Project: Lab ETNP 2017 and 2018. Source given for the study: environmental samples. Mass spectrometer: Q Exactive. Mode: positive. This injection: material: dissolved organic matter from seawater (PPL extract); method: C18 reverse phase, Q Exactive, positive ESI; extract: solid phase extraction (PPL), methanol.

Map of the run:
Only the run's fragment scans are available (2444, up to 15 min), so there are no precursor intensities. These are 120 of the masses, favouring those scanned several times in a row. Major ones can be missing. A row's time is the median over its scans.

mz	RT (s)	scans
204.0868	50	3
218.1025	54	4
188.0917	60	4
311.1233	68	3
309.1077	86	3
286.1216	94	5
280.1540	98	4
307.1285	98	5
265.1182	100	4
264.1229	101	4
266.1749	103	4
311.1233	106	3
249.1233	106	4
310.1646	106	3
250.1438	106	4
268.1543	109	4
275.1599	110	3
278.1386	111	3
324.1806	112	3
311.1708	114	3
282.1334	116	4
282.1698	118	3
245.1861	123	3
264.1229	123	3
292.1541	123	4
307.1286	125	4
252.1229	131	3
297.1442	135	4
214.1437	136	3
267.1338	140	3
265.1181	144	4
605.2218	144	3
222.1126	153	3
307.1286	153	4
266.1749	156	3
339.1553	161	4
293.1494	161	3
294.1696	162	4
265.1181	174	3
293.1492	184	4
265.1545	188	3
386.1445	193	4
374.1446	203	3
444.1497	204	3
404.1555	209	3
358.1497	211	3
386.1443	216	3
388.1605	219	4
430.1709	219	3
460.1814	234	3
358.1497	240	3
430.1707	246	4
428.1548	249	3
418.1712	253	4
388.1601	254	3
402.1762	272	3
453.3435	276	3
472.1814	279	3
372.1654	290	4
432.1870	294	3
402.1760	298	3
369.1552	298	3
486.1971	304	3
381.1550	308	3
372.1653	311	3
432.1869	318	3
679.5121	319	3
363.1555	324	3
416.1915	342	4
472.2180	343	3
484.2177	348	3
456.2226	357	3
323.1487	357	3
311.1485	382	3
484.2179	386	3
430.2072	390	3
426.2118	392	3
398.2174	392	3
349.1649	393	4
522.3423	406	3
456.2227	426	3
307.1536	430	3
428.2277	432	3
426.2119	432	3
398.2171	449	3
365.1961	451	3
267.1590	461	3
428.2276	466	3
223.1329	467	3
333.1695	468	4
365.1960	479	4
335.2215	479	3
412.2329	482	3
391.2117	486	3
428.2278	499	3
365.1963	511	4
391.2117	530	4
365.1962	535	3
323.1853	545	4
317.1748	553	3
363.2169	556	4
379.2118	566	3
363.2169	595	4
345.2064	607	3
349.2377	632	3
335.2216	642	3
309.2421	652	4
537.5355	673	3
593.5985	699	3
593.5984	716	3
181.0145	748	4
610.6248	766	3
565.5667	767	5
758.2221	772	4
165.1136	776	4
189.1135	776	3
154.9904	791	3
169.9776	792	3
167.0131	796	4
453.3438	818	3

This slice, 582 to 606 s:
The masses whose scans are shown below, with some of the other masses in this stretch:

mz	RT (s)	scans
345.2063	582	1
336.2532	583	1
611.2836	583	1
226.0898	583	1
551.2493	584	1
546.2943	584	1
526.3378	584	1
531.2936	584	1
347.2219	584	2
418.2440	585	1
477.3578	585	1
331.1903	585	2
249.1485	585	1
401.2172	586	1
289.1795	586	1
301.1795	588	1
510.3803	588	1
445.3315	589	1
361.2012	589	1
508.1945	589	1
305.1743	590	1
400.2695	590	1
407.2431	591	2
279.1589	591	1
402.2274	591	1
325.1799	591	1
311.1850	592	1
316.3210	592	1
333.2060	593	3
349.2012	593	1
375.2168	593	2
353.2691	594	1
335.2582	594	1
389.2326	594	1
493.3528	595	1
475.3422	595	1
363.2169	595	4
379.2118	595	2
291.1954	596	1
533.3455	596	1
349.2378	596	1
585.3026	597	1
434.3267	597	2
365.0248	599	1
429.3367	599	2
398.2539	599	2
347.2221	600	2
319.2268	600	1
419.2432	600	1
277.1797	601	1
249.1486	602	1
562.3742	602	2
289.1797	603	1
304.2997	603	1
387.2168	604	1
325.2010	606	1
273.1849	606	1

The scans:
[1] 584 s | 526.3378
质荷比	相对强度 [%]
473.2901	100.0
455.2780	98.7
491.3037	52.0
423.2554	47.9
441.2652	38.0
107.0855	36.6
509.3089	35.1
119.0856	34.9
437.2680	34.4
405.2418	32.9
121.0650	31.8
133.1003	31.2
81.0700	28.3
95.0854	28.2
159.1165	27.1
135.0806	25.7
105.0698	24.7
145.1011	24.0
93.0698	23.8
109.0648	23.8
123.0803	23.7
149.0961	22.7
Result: Likely formula C28H44O8 ([M+NH4]+, ion C28H48NO8+). (p = 0.97).
Fragment ions:
- 81.0700 C6H9+
- 93.0698 C7H9+
- 95.0854 C7H11+
- 105.0698 C8H9+
- 107.0855 C8H11+
- 109.0648 C7H9O+
- 119.0856 C9H11+
- 121.0650 C8H9O+
- 123.0803 C8H11O+
- 149.0961 C10H13O+
- 159.1165 C12H15+
- 437.2680 C28H37O4+
- 441.2652 C27H37O5+
- 455.2780 C28H39O5+
- 473.2901 C28H41O6+ (loss of 2 H2O + NH3)

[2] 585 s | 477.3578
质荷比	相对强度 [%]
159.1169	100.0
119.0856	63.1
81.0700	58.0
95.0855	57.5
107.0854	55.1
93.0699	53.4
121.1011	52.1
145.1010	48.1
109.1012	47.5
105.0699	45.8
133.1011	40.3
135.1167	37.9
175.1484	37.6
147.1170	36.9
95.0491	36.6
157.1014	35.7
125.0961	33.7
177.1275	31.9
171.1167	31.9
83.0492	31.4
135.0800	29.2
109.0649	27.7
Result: Ion formula C29H49O5+; adduct and structure open. (p = 0.99).
Fragment ions:
- 81.0700 C6H9+
- 83.0492 C5H7O+
- 93.0699 C7H9+
- 95.0491 C6H7O+
- 95.0855 C7H11+
- 105.0699 C8H9+
- 107.0854 C8H11+
- 109.0649 C7H9O+
- 109.1012 C8H13+
- 119.0856 C9H11+
- 121.1011 C9H13+
- 125.0961 C8H13O+
- 135.1167 C10H15+
- 147.1170 C11H15+
- 159.1169 C12H15+
- 171.1167 C13H15+
- 175.1484 C13H19+
- 177.1275 C12H17O+

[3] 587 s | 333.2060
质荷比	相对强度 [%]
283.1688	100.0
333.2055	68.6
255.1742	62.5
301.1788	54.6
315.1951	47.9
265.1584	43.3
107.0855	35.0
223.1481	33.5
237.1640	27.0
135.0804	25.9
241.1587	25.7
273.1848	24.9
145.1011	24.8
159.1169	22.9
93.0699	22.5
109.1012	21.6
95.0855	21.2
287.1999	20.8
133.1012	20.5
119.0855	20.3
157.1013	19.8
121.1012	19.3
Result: Ion formula C20H29O4+; adduct and structure open. (p = 1.00).
Fragment ions:
- 93.0699 C7H9+
- 95.0855 C7H11+
- 107.0855 C8H11+
- 109.1012 C8H13+
- 119.0855 C9H11+
- 121.1012 C9H13+
- 159.1169 C12H15+
- 223.1481 C17H19+
- 237.1640 C18H21+
- 241.1587 C17H21O+ (loss of C3H8O3)
- 255.1742 C18H23O+ (loss of C2H6O3)
- 265.1584 C19H21O+
- 273.1848 C18H25O2+ (loss of C2H4O2)
- 283.1688 C19H23O2+
- 287.1999 C19H27O2+ (loss of CH2O2)
- 301.1788 C19H25O3+ (loss of CH4O)
- 315.1951 C20H27O3+ (loss of H2O)
- 333.2055 C20H29O4+ precursor

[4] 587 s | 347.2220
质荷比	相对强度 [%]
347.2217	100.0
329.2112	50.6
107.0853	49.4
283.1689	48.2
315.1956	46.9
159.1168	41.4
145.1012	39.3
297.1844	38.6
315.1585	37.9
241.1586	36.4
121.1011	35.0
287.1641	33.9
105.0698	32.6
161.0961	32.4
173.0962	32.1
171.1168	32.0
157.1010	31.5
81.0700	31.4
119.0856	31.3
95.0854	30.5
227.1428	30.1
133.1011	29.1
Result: Ion formula C21H31O4+; adduct and structure open. (p = 1.00).
Fragment ions:
- 81.0700 C6H9+
- 95.0854 C7H11+
- 105.0698 C8H9+
- 107.0853 C8H11+
- 119.0856 C9H11+
- 121.1011 C9H13+
- 159.1168 C12H15+
- 161.0961 C11H13O+
- 171.1168 C13H15+
- 173.0962 C12H13O+
- 227.1428 C16H19O+
- 241.1586 C17H21O+
- 283.1689 C19H23O2+
- 287.1641 C18H23O3+ (loss of C3H8O)
- 297.1844 C20H25O2+
- 315.1956 C20H27O3+ (loss of CH4O)
- 329.2112 C21H29O3+ (loss of H2O)
- 347.2217 C21H31O4+ precursor

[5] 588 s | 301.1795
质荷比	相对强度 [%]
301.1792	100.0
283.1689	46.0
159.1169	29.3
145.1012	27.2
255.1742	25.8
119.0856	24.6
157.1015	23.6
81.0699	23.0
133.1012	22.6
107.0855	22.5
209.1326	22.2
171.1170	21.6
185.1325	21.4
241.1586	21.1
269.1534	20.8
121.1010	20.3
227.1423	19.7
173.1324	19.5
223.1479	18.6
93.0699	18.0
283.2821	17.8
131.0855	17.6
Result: Ion formula C19H25O3+; adduct and structure open. (p = 1.00).
Fragment ions:
- 81.0699 C6H9+
- 93.0699 C7H9+
- 107.0855 C8H11+
- 119.0856 C9H11+
- 121.1010 C9H13+
- 131.0855 C10H11+
- 159.1169 C12H15+
- 171.1170 C13H15+
- 173.1324 C13H17+
- 185.1325 C14H17+
- 209.1326 C16H17+ (loss of C3H8O3)
- 223.1479 C17H19+ (loss of C2H6O3)
- 227.1423 C16H19O+ (loss of C3H6O2)
- 241.1586 C17H21O+ (loss of C2H4O2)
- 255.1742 C18H23O+ (loss of CH2O2)
- 269.1534 C18H21O2+ (loss of CH4O)
- 283.1689 C19H23O2+ (loss of H2O)
- 301.1792 C19H25O3+ precursor

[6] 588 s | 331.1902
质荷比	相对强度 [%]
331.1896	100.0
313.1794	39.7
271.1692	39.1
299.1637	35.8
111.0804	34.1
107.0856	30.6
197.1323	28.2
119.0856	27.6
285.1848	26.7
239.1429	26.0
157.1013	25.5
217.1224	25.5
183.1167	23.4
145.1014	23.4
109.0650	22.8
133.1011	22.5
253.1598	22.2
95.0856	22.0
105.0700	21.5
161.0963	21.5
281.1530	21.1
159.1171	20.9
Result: Ion formula C20H27O4+; adduct and structure open. (p = 1.00).
Fragment ions:
- 95.0856 C7H11+
- 105.0700 C8H9+
- 107.0856 C8H11+
- 109.0650 C7H9O+
- 111.0804 C7H11O+
- 119.0856 C9H11+
- 159.1171 C12H15+
- 161.0963 C11H13O+
- 183.1167 C14H15+
- 197.1323 C15H17+
- 217.1224 C14H17O2+
- 239.1429 C17H19O+ (loss of C3H8O3)
- 253.1598 C18H21O+ (loss of C2H6O3)
- 271.1692 C18H23O2+ (loss of C2H4O2)
- 281.1530 C19H21O2+
- 285.1848 C19H25O2+ (loss of CH2O2)
- 299.1637 C19H23O3+ (loss of CH4O)
- 313.1794 C20H25O3+ (loss of H2O)
- 331.1896 C20H27O4+ precursor

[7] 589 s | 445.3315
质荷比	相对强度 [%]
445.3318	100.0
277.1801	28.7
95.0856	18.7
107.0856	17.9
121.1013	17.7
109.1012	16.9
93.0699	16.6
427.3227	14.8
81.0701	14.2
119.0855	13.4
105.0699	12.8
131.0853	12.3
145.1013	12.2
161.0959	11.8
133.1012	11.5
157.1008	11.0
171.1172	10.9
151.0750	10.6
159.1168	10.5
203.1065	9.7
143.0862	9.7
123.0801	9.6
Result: Ion formula C28H45O4+; adduct and structure open. (p = 1.00).
Fragment ions:
- 81.0701 C6H9+
- 93.0699 C7H9+
- 95.0856 C7H11+
- 105.0699 C8H9+
- 107.0856 C8H11+
- 109.1012 C8H13+
- 119.0855 C9H11+
- 121.1013 C9H13+
- 123.0801 C8H11O+
- 131.0853 C10H11+
- 143.0862 C11H11+
- 151.0750 C9H11O2+
- 159.1168 C12H15+
- 161.0959 C11H13O+
- 171.1172 C13H15+
- 203.1065 C13H15O2+
- 277.1801 C17H25O3+
- 445.3318 C28H45O4+ precursor

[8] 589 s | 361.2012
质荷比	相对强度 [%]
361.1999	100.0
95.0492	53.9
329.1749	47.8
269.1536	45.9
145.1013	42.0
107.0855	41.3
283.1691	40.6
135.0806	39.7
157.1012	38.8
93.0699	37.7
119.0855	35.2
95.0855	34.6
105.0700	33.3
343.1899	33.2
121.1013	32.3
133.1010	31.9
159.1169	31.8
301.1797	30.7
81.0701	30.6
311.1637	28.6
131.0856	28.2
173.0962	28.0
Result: Ion formula C21H29O5+; adduct and structure open. (p = 1.00).
Fragment ions:
- 81.0701 C6H9+
- 93.0699 C7H9+
- 95.0492 C6H7O+
- 95.0855 C7H11+
- 105.0700 C8H9+
- 107.0855 C8H11+
- 119.0855 C9H11+
- 121.1013 C9H13+
- 131.0856 C10H11+
- 159.1169 C12H15+
- 173.0962 C12H13O+
- 269.1536 C18H21O2+ (loss of C3H8O3)
- 283.1691 C19H23O2+ (loss of C2H6O3)
- 301.1797 C19H25O3+ (loss of C2H4O2)
- 311.1637 C20H23O3+
- 329.1749 C20H25O4+ (loss of CH4O)
- 343.1899 C21H27O4+ (loss of H2O)
- 361.1999 C21H29O5+ precursor

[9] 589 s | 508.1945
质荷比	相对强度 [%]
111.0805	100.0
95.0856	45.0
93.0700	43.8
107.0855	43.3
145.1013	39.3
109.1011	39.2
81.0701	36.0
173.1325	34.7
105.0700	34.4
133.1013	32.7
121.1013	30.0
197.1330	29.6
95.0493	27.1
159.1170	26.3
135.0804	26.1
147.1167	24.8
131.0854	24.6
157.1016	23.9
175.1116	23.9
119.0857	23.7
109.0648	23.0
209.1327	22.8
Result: Tentative formulas, best first: C21H35NO11P+ 0.55; C26H31NNaO8+ 0.13; C32H30NO3S+ 0.11. Assuming C21H35NO11P+: peaks explained: 209.1327 C16H17+, 197.1330 C15H17+, 175.1116 C12H15O+, 173.1325 C13H17+, 159.1170 C12H15+, 147.1167 C11H15+, 131.0854 C10H11+, 121.1013 C9H13+, 119.0857 C9H11+, 111.0805 C7H11O+, 109.1011 C8H13+, 109.0648 C7H9O+, 107.0855 C8H11+, 105.0700 C8H9+, 95.0856 C7H11+, 95.0493 C6H7O+, 93.0700 C7H9+, 81.0701 C6H9+.

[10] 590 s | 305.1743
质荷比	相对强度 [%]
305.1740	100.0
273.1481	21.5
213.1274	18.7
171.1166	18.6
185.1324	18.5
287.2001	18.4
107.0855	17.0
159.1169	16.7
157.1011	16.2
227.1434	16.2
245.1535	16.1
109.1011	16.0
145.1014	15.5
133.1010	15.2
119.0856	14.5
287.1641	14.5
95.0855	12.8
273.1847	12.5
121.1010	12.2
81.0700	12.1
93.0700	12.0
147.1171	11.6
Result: Ion formula C18H25O4+; adduct and structure open. (p = 0.95).
Fragment ions:
- 81.0700 C6H9+
- 93.0700 C7H9+
- 95.0855 C7H11+
- 107.0855 C8H11+
- 109.1011 C8H13+
- 119.0856 C9H11+
- 121.1010 C9H13+
- 147.1171 C11H15+
- 159.1169 C12H15+
- 171.1166 C13H15+
- 185.1324 C14H17+
- 213.1274 C15H17O+ (loss of C3H8O3)
- 227.1434 C16H19O+ (loss of C2H6O3)
- 245.1535 C16H21O2+ (loss of C2H4O2)
- 273.1481 C17H21O3+ (loss of CH4O)
- 287.1641 C18H23O3+ (loss of H2O)
- 305.1740 C18H25O4+ precursor

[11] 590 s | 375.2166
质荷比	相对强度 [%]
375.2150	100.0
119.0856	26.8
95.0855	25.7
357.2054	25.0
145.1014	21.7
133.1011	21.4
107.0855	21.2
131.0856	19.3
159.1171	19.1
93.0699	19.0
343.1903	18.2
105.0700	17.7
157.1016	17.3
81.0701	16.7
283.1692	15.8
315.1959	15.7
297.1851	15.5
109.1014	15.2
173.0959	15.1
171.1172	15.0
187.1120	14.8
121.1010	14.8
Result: Ion formula C22H31O5+; adduct and structure open. (p = 1.00).
Fragment ions:
- 81.0701 C6H9+
- 93.0699 C7H9+
- 95.0855 C7H11+
- 105.0700 C8H9+
- 107.0855 C8H11+
- 109.1014 C8H13+
- 119.0856 C9H11+
- 121.1010 C9H13+
- 131.0856 C10H11+
- 159.1171 C12H15+
- 171.1172 C13H15+
- 173.0959 C12H13O+
- 187.1120 C13H15O+
- 283.1692 C19H23O2+ (loss of C3H8O3)
- 297.1851 C20H25O2+ (loss of C2H6O3)
- 315.1959 C20H27O3+ (loss of C2H4O2)
- 343.1903 C21H27O4+ (loss of CH4O)
- 357.2054 C22H29O4+ (loss of H2O)
- 375.2150 C22H31O5+ precursor

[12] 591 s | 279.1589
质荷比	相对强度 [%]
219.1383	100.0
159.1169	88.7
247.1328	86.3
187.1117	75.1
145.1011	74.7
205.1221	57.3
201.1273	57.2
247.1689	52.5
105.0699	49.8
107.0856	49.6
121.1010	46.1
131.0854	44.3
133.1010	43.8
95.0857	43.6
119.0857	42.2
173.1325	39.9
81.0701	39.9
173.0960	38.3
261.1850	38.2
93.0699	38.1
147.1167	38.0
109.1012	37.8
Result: Ion formula C16H23O4+; adduct and structure open. (p = 1.00).
Fragment ions:
- 81.0701 C6H9+
- 93.0699 C7H9+
- 95.0857 C7H11+
- 105.0699 C8H9+
- 107.0856 C8H11+
- 109.1012 C8H13+
- 119.0857 C9H11+
- 121.1010 C9H13+
- 131.0854 C10H11+
- 147.1167 C11H15+
- 159.1169 C12H15+
- 173.0960 C12H13O+
- 173.1325 C13H17+
- 187.1117 C13H15O+ (loss of C3H8O3)
- 201.1273 C14H17O+ (loss of C2H6O3)
- 205.1221 C13H17O2+ (loss of C3H6O2)
- 219.1383 C14H19O2+ (loss of C2H4O2)
- 247.1328 C15H19O3+ (loss of CH4O)

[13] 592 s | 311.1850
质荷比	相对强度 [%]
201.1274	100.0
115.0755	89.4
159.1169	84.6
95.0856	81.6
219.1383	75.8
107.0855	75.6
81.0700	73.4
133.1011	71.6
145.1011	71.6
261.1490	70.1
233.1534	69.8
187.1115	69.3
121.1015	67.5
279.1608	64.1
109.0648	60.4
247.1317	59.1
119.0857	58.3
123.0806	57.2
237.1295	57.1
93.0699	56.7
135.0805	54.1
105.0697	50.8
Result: Ion formula C17H27O5+; adduct and structure open. (p = 1.00).
Fragment ions:
- 81.0700 C6H9+
- 93.0699 C7H9+
- 95.0856 C7H11+
- 105.0697 C8H9+
- 107.0855 C8H11+
- 109.0648 C7H9O+
- 115.0755 C6H11O2+
- 119.0857 C9H11+
- 121.1015 C9H13+
- 123.0806 C8H11O+
- 159.1169 C12H15+
- 201.1274 C14H17O+
- 219.1383 C14H19O2+ (loss of C3H8O3)
- 233.1534 C15H21O2+ (loss of C2H6O3)
- 261.1490 C16H21O3+

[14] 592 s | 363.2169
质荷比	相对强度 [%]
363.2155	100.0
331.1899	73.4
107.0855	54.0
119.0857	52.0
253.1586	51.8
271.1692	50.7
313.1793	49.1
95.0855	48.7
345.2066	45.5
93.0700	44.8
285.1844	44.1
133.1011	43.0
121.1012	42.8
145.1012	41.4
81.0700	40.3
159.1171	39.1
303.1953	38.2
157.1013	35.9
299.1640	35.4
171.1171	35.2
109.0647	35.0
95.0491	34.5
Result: Ion formula C21H31O5+; adduct and structure open. (p = 1.00).
Fragment ions:
- 81.0700 C6H9+
- 93.0700 C7H9+
- 95.0491 C6H7O+
- 95.0855 C7H11+
- 107.0855 C8H11+
- 109.0647 C7H9O+
- 119.0857 C9H11+
- 121.1012 C9H13+
- 159.1171 C12H15+
- 171.1171 C13H15+
- 253.1586 C18H21O+
- 271.1692 C18H23O2+ (loss of C3H8O3)
- 285.1844 C19H25O2+ (loss of C2H6O3)
- 299.1640 C19H23O3+
- 303.1953 C19H27O3+ (loss of C2H4O2)
- 313.1793 C20H25O3+
- 331.1899 C20H27O4+ (loss of CH4O)
- 345.2066 C21H29O4+ (loss of H2O)
- 363.2155 C21H31O5+ precursor

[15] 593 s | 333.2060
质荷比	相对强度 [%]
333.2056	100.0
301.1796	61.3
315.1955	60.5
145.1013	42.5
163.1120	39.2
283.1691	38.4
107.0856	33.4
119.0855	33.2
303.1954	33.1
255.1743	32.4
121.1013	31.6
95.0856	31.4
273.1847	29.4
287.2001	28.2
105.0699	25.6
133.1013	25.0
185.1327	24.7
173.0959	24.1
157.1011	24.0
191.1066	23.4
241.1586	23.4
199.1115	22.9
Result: Ion formula C20H29O4+; adduct and structure open. (p = 1.00).
Fragment ions:
- 95.0856 C7H11+
- 105.0699 C8H9+
- 107.0856 C8H11+
- 119.0855 C9H11+
- 121.1013 C9H13+
- 163.1120 C11H15O+
- 173.0959 C12H13O+
- 185.1327 C14H17+
- 191.1066 C12H15O2+
- 199.1115 C14H15O+
- 241.1586 C17H21O+ (loss of C3H8O3)
- 255.1743 C18H23O+ (loss of C2H6O3)
- 273.1847 C18H25O2+ (loss of C2H4O2)
- 283.1691 C19H23O2+
- 287.2001 C19H27O2+ (loss of CH2O2)
- 301.1796 C19H25O3+ (loss of CH4O)
- 303.1954 C19H27O3+ (loss of CH2O)
- 315.1955 C20H27O3+ (loss of H2O)
- 333.2056 C20H29O4+ precursor

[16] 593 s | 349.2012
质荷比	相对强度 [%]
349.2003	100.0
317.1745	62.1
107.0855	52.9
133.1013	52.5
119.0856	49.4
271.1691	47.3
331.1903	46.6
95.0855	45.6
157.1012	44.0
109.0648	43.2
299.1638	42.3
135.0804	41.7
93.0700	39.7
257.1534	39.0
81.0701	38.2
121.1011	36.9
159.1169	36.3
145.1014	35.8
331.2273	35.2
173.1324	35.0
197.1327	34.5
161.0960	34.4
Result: Ion formula C20H29O5+; adduct and structure open. (p = 1.00).
Fragment ions:
- 81.0701 C6H9+
- 93.0700 C7H9+
- 95.0855 C7H11+
- 107.0855 C8H11+
- 109.0648 C7H9O+
- 119.0856 C9H11+
- 121.1011 C9H13+
- 159.1169 C12H15+
- 161.0960 C11H13O+
- 173.1324 C13H17+
- 197.1327 C15H17+
- 257.1534 C17H21O2+ (loss of C3H8O3)
- 271.1691 C18H23O2+ (loss of C2H6O3)
- 299.1638 C19H23O3+
- 317.1745 C19H25O4+ (loss of CH4O)
- 331.1903 C20H27O4+ (loss of H2O)
- 349.2003 C20H29O5+ precursor

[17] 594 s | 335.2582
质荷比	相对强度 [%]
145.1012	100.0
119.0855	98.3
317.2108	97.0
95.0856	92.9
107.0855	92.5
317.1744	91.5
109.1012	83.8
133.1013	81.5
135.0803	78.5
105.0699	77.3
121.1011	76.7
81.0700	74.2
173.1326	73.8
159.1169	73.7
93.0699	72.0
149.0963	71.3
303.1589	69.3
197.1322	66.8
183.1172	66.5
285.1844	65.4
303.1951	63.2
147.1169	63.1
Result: Ion formula C21H35O3+; adduct and structure open. (p = 1.00).
Fragment ions:
- 81.0700 C6H9+
- 93.0699 C7H9+
- 95.0856 C7H11+
- 105.0699 C8H9+
- 107.0855 C8H11+
- 109.1012 C8H13+
- 119.0855 C9H11+
- 121.1011 C9H13+
- 147.1169 C11H15+
- 149.0963 C10H13O+
- 159.1169 C12H15+
- 173.1326 C13H17+
- 183.1172 C14H15+

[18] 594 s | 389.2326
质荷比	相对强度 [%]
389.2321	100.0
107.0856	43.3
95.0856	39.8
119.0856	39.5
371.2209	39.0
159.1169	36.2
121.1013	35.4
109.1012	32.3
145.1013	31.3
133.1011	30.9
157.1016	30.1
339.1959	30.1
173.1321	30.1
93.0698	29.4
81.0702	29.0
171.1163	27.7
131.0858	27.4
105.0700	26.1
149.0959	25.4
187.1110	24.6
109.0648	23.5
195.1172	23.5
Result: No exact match. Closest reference: Corticosterone, CC12CCC(=O)C=C1CCC1C2C(O)CC2(C)C(C(=O)CO)CCC12 ([M+H]+ 347.2217), shifted by +42.0106 (+C2H2O). (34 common, 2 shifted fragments) So [M+H]+ of C23H32O5. Treat the relationship as a lead only.
Fragment ions:
- 81.0702 C6H9+
- 93.0698 C7H9+
- 95.0856 C7H11+
- 105.0700 C8H9+
- 107.0856 C8H11+
- 109.0648 C7H9O+
- 119.0856 C9H11+
- 121.1013 C9H13+
- 131.0858 C10H11+
- 149.0959 C10H13O+
- 159.1169 C12H15+
- 171.1163 C13H15+
- 173.1321 C13H17+
- 187.1110 C13H15O+
- 195.1172 C15H15+
- 389.2321 C23H33O5+ precursor

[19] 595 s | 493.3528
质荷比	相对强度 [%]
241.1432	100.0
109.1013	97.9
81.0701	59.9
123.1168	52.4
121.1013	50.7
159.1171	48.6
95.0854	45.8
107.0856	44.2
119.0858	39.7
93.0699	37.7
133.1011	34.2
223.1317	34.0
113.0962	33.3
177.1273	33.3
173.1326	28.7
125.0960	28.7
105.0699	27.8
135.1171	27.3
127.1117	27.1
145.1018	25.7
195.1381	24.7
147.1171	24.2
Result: Ion formula C29H49O6+; adduct and structure open. (p = 1.00).
Fragment ions:
- 81.0701 C6H9+
- 93.0699 C7H9+
- 95.0854 C7H11+
- 105.0699 C8H9+
- 107.0856 C8H11+
- 109.1013 C8H13+
- 113.0962 C7H13O+
- 119.0858 C9H11+
- 121.1013 C9H13+
- 123.1168 C9H15+
- 125.0960 C8H13O+
- 127.1117 C8H15O+
- 135.1171 C10H15+
- 147.1171 C11H15+
- 159.1171 C12H15+
- 173.1326 C13H17+
- 177.1273 C12H17O+
- 195.1381 C12H19O2+
- 241.1432 C13H21O4+

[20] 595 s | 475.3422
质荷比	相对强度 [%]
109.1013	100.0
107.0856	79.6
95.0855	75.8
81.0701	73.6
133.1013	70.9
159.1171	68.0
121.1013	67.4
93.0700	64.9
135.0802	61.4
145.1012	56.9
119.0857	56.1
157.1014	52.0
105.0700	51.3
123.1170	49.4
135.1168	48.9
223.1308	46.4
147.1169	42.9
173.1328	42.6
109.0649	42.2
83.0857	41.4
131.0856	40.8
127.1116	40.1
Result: Ion formula probably C29H47O5+. (p = 0.67).
Fragment ions:
- 81.0701 C6H9+
- 83.0857 C6H11+
- 93.0700 C7H9+
- 95.0855 C7H11+
- 105.0700 C8H9+
- 107.0856 C8H11+
- 109.0649 C7H9O+
- 109.1013 C8H13+
- 119.0857 C9H11+
- 121.1013 C9H13+
- 123.1170 C9H15+
- 127.1116 C8H15O+
- 131.0856 C10H11+
- 135.1168 C10H15+
- 147.1169 C11H15+
- 159.1171 C12H15+
- 173.1328 C13H17+

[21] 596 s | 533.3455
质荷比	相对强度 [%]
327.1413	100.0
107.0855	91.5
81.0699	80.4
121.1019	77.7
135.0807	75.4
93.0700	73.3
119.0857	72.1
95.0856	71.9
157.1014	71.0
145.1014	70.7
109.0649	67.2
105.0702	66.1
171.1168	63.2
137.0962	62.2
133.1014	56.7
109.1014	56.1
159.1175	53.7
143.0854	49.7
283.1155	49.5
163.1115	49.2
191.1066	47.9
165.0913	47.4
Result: Small ions: 171.1168 C13H15+, 165.0913 C10H13O2+, 163.1115 C11H15O+, 159.1175 C12H15+, 143.0854 C11H11+, 137.0962 C9H13O+, 119.0857 C9H11+, 109.1014 C8H13+, 109.0649 C7H9O+, 107.0855 C8H11+, 105.0702 C8H9+, 95.0856 C7H11+, 93.0700 C7H9+, 81.0699 C6H9+. Tentative formulas, best first: C35H49O2S+ 0.45; C29H50NaO7+ 0.21.

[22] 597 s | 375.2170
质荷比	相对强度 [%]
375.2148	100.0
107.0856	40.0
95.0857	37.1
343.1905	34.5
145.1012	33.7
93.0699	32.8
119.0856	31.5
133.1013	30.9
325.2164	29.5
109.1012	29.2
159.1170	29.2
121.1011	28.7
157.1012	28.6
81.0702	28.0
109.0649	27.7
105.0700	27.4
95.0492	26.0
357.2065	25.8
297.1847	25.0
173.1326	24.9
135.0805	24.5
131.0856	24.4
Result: Ion formula C22H31O5+; adduct and structure open. (p = 1.00).
Fragment ions:
- 81.0702 C6H9+
- 93.0699 C7H9+
- 95.0492 C6H7O+
- 95.0857 C7H11+
- 105.0700 C8H9+
- 107.0856 C8H11+
- 109.0649 C7H9O+
- 109.1012 C8H13+
- 119.0856 C9H11+
- 121.1011 C9H13+
- 131.0856 C10H11+
- 159.1170 C12H15+
- 173.1326 C13H17+
- 297.1847 C20H25O2+ (loss of C2H6O3)
- 343.1905 C21H27O4+ (loss of CH4O)
- 357.2065 C22H29O4+ (loss of H2O)
- 375.2148 C22H31O5+ precursor

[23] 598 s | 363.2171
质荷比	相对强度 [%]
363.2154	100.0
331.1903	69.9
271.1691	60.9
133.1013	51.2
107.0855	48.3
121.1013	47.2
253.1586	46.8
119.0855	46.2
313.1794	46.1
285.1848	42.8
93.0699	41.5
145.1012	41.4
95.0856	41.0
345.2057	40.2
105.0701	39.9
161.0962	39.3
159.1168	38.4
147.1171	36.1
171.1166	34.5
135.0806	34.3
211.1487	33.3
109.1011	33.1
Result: Ion formula C21H31O5+; adduct and structure open. (p = 1.00).
Fragment ions:
- 93.0699 C7H9+
- 95.0856 C7H11+
- 105.0701 C8H9+
- 107.0855 C8H11+
- 109.1011 C8H13+
- 119.0855 C9H11+
- 121.1013 C9H13+
- 147.1171 C11H15+
- 159.1168 C12H15+
- 161.0962 C11H13O+
- 171.1166 C13H15+
- 211.1487 C16H19+
- 253.1586 C18H21O+
- 271.1691 C18H23O2+ (loss of C3H8O3)
- 285.1848 C19H25O2+ (loss of C2H6O3)
- 313.1794 C20H25O3+
- 331.1903 C20H27O4+ (loss of CH4O)
- 345.2057 C21H29O4+ (loss of H2O)
- 363.2154 C21H31O5+ precursor

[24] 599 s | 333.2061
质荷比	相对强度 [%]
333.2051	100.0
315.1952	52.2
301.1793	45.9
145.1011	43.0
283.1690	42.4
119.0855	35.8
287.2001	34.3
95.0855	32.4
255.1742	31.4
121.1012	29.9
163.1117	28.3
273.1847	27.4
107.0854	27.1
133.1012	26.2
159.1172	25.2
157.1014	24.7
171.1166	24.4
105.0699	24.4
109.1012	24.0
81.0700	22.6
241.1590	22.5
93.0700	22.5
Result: Ion formula C20H29O4+; adduct and structure open. (p = 1.00).
Fragment ions:
- 81.0700 C6H9+
- 93.0700 C7H9+
- 95.0855 C7H11+
- 105.0699 C8H9+
- 107.0854 C8H11+
- 109.1012 C8H13+
- 119.0855 C9H11+
- 121.1012 C9H13+
- 159.1172 C12H15+
- 163.1117 C11H15O+
- 171.1166 C13H15+
- 241.1590 C17H21O+ (loss of C3H8O3)
- 255.1742 C18H23O+ (loss of C2H6O3)
- 273.1847 C18H25O2+ (loss of C2H4O2)
- 283.1690 C19H23O2+
- 287.2001 C19H27O2+ (loss of CH2O2)
- 301.1793 C19H25O3+ (loss of CH4O)
- 315.1952 C20H27O3+ (loss of H2O)
- 333.2051 C20H29O4+ precursor

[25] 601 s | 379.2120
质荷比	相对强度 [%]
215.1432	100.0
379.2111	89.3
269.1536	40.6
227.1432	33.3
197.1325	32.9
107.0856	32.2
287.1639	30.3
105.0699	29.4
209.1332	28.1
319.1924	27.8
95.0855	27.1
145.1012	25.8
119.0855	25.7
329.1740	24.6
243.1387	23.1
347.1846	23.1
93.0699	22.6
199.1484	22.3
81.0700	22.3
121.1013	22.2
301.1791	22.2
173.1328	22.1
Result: Ion formula C21H31O6+; adduct and structure open. (p = 0.99).
Fragment ions:
- 81.0700 C6H9+
- 93.0699 C7H9+
- 95.0855 C7H11+
- 105.0699 C8H9+
- 107.0856 C8H11+
- 119.0855 C9H11+
- 121.1013 C9H13+
- 173.1328 C13H17+
- 197.1325 C15H17+
- 199.1484 C15H19+
- 215.1432 C15H19O+
- 227.1432 C16H19O+
- 243.1387 C16H19O2+
- 269.1536 C18H21O2+
- 287.1639 C18H23O3+ (loss of C3H8O3)
- 301.1791 C19H25O3+ (loss of C2H6O3)
- 329.1740 C20H25O4+
- 347.1846 C20H27O5+ (loss of CH4O)
- 379.2111 C21H31O6+ precursor

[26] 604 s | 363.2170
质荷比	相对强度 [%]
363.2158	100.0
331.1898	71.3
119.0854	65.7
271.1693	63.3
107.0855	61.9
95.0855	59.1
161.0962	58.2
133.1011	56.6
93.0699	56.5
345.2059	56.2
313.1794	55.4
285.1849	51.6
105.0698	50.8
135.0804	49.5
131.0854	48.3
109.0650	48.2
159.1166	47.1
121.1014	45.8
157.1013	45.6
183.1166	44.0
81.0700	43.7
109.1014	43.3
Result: Ion formula C21H31O5+; adduct and structure open. (p = 1.00).
Fragment ions:
- 81.0700 C6H9+
- 93.0699 C7H9+
- 95.0855 C7H11+
- 105.0698 C8H9+
- 107.0855 C8H11+
- 109.0650 C7H9O+
- 109.1014 C8H13+
- 119.0854 C9H11+
- 121.1014 C9H13+
- 131.0854 C10H11+
- 159.1166 C12H15+
- 161.0962 C11H13O+
- 183.1166 C14H15+
- 271.1693 C18H23O2+ (loss of C3H8O3)
- 285.1849 C19H25O2+ (loss of C2H6O3)
- 313.1794 C20H25O3+
- 331.1898 C20H27O4+ (loss of CH4O)
- 345.2059 C21H29O4+ (loss of H2O)
- 363.2158 C21H31O5+ precursor

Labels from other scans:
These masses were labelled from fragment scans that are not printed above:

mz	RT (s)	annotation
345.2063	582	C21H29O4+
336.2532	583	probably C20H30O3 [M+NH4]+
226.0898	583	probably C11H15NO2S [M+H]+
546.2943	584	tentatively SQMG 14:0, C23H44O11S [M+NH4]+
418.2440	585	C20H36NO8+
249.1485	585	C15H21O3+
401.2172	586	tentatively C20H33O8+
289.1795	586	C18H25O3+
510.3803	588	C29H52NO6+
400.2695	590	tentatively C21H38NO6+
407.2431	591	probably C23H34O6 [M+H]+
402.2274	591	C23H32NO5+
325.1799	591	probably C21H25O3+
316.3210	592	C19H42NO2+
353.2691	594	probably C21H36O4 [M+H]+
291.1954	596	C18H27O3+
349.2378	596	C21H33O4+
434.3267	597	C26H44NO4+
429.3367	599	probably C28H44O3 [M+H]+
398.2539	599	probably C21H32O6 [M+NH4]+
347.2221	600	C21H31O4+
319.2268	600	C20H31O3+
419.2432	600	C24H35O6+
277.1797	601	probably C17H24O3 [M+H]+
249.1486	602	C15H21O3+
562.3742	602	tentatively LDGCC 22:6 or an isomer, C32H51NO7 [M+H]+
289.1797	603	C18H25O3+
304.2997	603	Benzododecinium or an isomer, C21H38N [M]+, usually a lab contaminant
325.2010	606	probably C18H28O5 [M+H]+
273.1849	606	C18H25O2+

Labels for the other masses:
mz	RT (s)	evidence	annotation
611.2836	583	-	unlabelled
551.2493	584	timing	probably [M+Na]+ of the molecule that gives 546.2943 (tentatively SQMG 14:0)
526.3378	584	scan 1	probably C28H44O8 [M+NH4]+
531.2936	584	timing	probably [M+Na]+ of the molecule that gives 526.3378 (C28H44O8)
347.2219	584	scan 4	C21H31O4+
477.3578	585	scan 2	C29H49O5+
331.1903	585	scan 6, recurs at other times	C20H27O4+ (perhaps background, or a peak's tail)
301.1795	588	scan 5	C19H25O3+
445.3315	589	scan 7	C28H45O4+
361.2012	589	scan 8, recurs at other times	C21H29O5+ (perhaps background, or a peak's tail)
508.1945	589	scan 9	unlabelled
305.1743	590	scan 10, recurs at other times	C18H25O4+ (perhaps background, or a peak's tail)
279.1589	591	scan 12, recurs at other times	C16H23O4+ (perhaps background, or a peak's tail)
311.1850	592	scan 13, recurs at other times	C17H27O5+ (perhaps background, or a peak's tail)
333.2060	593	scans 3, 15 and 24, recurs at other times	C20H29O4+ (perhaps background, or a peak's tail)
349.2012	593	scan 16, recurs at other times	C20H29O5+ (perhaps background, or a peak's tail)
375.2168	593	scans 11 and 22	C22H31O5+
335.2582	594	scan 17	C21H35O3+
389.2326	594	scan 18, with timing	probably [M+H-H2O]+ of the molecule that gives 407.2431 (C23H34O6)
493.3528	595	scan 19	C29H49O6+
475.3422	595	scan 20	tentatively C29H47O5+
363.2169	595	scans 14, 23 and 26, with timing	probably [M+H-H2O]+ of the molecule that gives 398.2539 (C21H32O6)
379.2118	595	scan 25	C21H31O6+
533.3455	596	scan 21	unlabelled
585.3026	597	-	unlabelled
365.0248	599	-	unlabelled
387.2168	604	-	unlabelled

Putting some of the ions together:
- At 584 s, 2 masses probably come from one molecule, tentatively SQMG 14:0 (C23H44O11S): 546.2943 [M+NH4]+ and 551.2493 [M+Na]+.
- At 584 s, 2 masses probably come from one molecule, C28H44O8: 526.3378 [M+NH4]+ and 531.2936 [M+Na]+.
- At 591 s, 2 masses probably come from one molecule, C23H34O6: 407.2431 [M+H]+ and 389.2326 [M+H-H2O]+.
- At 599 s, 2 masses probably come from one molecule, C21H32O6: 398.2539 [M+NH4]+ and 363.2169 [M+H-H2O]+.